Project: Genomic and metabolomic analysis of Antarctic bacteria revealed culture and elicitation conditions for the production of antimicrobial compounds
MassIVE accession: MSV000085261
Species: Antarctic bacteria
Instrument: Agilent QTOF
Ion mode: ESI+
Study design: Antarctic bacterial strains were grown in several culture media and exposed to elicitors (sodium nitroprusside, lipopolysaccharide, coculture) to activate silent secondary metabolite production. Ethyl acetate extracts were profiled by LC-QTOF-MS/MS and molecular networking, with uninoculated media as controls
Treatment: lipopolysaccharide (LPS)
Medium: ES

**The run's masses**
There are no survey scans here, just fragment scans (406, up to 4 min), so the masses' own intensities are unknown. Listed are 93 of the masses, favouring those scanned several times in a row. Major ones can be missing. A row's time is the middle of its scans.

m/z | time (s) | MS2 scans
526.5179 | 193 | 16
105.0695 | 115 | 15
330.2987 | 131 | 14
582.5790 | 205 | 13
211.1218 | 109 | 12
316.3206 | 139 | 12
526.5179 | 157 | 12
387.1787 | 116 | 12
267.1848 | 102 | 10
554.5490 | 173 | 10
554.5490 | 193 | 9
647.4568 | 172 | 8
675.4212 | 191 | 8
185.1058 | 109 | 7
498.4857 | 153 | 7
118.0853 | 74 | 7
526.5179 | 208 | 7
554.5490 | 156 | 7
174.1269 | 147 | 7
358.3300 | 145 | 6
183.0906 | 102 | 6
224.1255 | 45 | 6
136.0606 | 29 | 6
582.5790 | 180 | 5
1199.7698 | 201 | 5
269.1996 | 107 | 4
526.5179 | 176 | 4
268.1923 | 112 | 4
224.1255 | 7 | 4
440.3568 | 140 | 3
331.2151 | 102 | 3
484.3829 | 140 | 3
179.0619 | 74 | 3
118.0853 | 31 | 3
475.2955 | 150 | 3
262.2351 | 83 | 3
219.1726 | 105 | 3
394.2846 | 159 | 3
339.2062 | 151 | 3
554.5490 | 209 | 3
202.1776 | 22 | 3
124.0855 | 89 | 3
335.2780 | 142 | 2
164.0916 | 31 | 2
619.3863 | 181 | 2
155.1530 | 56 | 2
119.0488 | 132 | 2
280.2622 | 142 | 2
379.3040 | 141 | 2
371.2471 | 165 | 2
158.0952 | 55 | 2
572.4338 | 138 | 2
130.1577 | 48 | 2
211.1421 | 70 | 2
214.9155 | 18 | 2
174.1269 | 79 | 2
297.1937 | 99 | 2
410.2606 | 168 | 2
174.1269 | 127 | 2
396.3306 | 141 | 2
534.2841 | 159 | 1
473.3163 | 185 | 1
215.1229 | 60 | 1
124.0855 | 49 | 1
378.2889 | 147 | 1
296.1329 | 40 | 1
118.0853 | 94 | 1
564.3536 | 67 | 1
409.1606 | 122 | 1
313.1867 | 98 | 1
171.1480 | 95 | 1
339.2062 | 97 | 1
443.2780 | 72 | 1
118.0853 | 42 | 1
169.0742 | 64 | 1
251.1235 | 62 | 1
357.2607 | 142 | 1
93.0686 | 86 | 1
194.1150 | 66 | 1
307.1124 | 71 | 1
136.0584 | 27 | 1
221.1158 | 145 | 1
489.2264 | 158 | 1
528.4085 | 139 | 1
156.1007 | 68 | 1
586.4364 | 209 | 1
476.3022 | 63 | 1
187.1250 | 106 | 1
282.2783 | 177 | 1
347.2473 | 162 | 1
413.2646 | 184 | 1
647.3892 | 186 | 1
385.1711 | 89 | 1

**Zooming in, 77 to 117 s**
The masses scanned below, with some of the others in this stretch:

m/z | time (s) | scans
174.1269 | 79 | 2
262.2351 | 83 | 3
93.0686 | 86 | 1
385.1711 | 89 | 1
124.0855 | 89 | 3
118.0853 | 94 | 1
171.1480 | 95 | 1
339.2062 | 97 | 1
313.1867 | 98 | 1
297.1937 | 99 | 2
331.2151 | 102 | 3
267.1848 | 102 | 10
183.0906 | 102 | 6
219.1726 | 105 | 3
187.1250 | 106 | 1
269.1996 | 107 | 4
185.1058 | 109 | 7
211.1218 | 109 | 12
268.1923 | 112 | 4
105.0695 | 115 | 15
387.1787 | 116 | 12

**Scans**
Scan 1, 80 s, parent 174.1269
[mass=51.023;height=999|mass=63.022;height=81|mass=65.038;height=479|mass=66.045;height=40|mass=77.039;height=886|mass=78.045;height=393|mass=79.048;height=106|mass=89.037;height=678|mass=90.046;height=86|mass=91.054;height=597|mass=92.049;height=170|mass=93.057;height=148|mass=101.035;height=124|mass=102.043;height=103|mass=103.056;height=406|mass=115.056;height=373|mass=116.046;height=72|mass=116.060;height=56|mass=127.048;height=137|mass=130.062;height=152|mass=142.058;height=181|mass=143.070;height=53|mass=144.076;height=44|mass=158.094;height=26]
[M+H]+ of C12H15N; best candidate, uncertain: 2,2,4-Trimethyl-1,2-dihydroquinoline, CC1=CC(C)(C)Nc2ccccc21.
Possible structures for C12H15N [M+H]+ (probability): 2,2,4-Trimethyl-1,2-dihydroquinoline, CC1=CC(C)(C)Nc2ccccc21 0.55; none of these 0.45
Fragment ions: 51.023 C4H3+; 63.022 C5H3+; 65.038 C5H5+; 77.039 C6H5+ (loss of C6H11N); 89.037 C7H5+ (loss of C5H11N); 91.054 C7H7+ (loss of C5H9N); 92.049 C6H6N+ (loss of C6H10)

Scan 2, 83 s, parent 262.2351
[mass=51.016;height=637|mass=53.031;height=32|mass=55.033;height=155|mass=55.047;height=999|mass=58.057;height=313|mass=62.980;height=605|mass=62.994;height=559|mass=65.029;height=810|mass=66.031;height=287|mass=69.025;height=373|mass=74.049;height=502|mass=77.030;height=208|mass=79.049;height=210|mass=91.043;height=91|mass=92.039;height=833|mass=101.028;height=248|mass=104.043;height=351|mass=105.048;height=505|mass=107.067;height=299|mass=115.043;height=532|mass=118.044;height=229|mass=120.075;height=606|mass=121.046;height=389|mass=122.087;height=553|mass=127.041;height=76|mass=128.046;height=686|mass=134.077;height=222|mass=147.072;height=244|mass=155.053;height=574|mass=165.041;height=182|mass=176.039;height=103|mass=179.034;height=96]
Ion formula probably C14H32NO3+. This scan alone may not settle the call. Some main peaks are unassigned, so the spectrum may be mixed.

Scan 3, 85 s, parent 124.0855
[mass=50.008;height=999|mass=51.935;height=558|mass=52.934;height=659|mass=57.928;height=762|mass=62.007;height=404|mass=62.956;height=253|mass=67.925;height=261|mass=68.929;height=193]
Reads as inorganic or metal-containing ion. This scan alone may not settle the call.

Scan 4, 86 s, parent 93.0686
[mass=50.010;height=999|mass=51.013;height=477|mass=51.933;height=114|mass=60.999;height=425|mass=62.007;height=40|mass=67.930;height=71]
Ion formula C7H9+; adduct and structure open. This scan alone may not settle the call. Some main peaks are unassigned, so the spectrum may be mixed.

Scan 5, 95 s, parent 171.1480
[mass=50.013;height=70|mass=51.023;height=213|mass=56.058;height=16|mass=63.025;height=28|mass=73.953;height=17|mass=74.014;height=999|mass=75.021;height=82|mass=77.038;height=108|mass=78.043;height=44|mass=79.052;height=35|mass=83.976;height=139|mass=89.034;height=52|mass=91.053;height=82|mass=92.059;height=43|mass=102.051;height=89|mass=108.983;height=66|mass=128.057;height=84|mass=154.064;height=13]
Ion formula probably C9H19N2O+. This scan alone may not settle the call.

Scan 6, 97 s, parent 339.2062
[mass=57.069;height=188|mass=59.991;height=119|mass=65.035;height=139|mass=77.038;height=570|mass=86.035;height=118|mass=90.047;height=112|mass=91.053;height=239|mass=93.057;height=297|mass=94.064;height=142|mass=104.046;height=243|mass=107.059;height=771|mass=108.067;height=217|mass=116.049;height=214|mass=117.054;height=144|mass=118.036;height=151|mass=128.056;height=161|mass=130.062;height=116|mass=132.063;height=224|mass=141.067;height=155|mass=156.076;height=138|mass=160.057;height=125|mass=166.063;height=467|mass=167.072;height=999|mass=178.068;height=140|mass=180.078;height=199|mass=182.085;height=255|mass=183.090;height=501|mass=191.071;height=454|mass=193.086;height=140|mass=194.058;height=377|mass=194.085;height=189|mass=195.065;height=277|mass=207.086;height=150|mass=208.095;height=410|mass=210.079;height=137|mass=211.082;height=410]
Ion formula probably C21H27N2O2+.
Possible structures for C21H26N2O2 [M+H]+ (probability): Vincadifformine, CCC12CCCN3CCC4(C(=C(C(=O)OC)C1)Nc1ccccc14)C32 0.25; none of these 0.75
Fragment ions: 57.069 C4H9+; 77.038 C6H5+; 91.053 C7H7+; 94.064 C6H8N+; 107.059 C6H7N2+; 116.049 C8H6N+; 141.067 C6H9N2O2+; 180.078 C13H10N+; 183.090 C12H11N2+; 194.058 C13H8NO+

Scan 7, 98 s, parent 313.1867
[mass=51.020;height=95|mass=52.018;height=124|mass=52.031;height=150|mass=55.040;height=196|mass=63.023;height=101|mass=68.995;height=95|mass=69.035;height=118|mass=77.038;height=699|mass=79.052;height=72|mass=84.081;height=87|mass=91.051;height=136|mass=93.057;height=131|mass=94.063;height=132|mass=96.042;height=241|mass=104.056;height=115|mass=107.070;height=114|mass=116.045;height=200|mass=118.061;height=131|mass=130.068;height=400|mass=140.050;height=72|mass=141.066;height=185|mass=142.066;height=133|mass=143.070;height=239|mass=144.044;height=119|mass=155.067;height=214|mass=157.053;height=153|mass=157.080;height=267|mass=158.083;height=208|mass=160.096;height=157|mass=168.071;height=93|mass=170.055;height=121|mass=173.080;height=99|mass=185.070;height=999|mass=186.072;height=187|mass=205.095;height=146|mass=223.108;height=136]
Ion formula probably C19H25N2O2+. This scan alone may not settle the call.
Fragment ions: 52.018 C3H2N+; 63.023 C5H3+; 69.035 C4H5O+; 77.038 C6H5+; 84.081 C5H10N+; 91.051 C2H7N2O2+; 96.042 C5H6NO+; 140.050 C10H6N+; 141.066 C6H9N2O2+; 142.066 C10H8N+; 144.044 C9H6NO+; 185.070 C11H9N2O+; 205.095 C11H13N2O2+

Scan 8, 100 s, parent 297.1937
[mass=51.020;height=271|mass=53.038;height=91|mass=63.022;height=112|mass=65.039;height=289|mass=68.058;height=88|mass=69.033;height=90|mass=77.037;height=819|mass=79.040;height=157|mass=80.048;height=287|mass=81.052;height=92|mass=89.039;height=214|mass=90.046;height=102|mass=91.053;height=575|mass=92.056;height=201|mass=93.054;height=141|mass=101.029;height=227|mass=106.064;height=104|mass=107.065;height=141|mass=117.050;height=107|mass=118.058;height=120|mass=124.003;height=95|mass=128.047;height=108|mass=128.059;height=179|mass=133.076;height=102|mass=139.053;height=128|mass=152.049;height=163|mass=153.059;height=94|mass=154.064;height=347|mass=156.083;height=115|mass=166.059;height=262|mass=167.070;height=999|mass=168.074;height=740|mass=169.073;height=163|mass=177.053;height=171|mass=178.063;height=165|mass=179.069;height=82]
Ion formula probably C19H25N2O+. This scan alone may not settle the call. Some main peaks are unassigned, so the spectrum may be mixed.

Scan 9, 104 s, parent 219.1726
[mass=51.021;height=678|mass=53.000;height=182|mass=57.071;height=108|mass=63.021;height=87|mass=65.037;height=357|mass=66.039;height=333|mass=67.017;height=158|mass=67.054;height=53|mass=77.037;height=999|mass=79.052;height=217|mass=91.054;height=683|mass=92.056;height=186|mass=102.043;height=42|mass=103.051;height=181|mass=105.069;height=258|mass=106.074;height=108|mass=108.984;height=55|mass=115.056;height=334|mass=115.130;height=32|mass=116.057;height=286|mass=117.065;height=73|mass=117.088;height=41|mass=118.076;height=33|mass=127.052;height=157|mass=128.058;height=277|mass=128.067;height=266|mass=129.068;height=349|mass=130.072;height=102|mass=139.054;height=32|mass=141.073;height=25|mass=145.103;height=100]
Ion formula C15H23O+; adduct and structure open. This scan alone may not settle the call.
Fragment ions: 51.021 C4H3+; 53.000 C3HO+; 57.071 C4H9+; 63.021 C5H3+; 65.037 C5H5+; 67.017 C4H3O+; 67.054 C5H7+; 77.037 C6H5+; 91.054 C7H7+; 105.069 C8H9+

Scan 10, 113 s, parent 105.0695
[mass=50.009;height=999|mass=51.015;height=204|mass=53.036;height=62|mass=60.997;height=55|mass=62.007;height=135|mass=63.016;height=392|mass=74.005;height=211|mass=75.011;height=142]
Ion formula C8H9+; adduct and structure open. Some main peaks are unassigned, so the spectrum may be mixed.

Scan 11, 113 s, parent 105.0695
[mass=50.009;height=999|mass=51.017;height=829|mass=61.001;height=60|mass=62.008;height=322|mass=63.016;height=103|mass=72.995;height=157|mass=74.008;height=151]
Ion formula C8H9+; adduct and structure open. Some main peaks are unassigned, so the spectrum may be mixed.

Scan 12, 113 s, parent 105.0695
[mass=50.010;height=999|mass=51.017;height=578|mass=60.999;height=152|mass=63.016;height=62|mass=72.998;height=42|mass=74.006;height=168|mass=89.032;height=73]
Ion formula C8H9+; adduct and structure open. Some main peaks are unassigned, so the spectrum may be mixed.

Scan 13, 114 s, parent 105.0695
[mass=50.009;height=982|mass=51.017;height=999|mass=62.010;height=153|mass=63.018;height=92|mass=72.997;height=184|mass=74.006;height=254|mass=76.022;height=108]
Ion formula C8H9+; adduct and structure open. Some main peaks are unassigned, so the spectrum may be mixed.

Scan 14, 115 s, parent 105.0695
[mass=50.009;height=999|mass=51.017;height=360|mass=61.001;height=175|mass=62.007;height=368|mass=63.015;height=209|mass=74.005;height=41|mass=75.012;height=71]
Ion formula C8H9+; adduct and structure open. Some main peaks are unassigned, so the spectrum may be mixed.

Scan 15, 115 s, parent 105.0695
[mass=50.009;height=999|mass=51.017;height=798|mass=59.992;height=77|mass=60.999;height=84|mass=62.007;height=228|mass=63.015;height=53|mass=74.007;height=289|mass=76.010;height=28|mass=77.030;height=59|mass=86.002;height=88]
Ion formula C8H9+; adduct and structure open. Some main peaks are unassigned, so the spectrum may be mixed.

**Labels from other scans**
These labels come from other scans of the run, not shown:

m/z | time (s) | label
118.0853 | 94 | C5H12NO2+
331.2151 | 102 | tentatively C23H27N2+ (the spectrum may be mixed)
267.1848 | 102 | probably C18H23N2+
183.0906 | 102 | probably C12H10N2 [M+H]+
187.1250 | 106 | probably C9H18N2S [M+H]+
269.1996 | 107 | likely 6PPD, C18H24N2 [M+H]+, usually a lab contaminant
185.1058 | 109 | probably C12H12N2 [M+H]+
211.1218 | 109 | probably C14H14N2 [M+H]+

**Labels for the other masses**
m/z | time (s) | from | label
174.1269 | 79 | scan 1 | tentatively 2,2,4-Trimethyl-1,2-dihydroquinoline, C12H15N [M+H]+, usually a lab contaminant
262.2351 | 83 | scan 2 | tentatively C14H32NO3+ (the spectrum may be mixed)
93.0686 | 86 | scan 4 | probably C7H9+ (the spectrum may be mixed)
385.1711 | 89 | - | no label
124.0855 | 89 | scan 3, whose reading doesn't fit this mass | no label
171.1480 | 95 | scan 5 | tentatively C9H19N2O+
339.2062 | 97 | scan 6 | tentatively C21H27N2O2+
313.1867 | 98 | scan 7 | tentatively C19H25N2O2+
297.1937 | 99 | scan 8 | tentatively C19H25N2O+ (the spectrum may be mixed)
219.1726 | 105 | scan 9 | probably C15H23O+
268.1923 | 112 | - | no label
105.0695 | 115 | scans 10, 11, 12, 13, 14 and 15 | probably C8H9+ (the spectrum may be mixed)
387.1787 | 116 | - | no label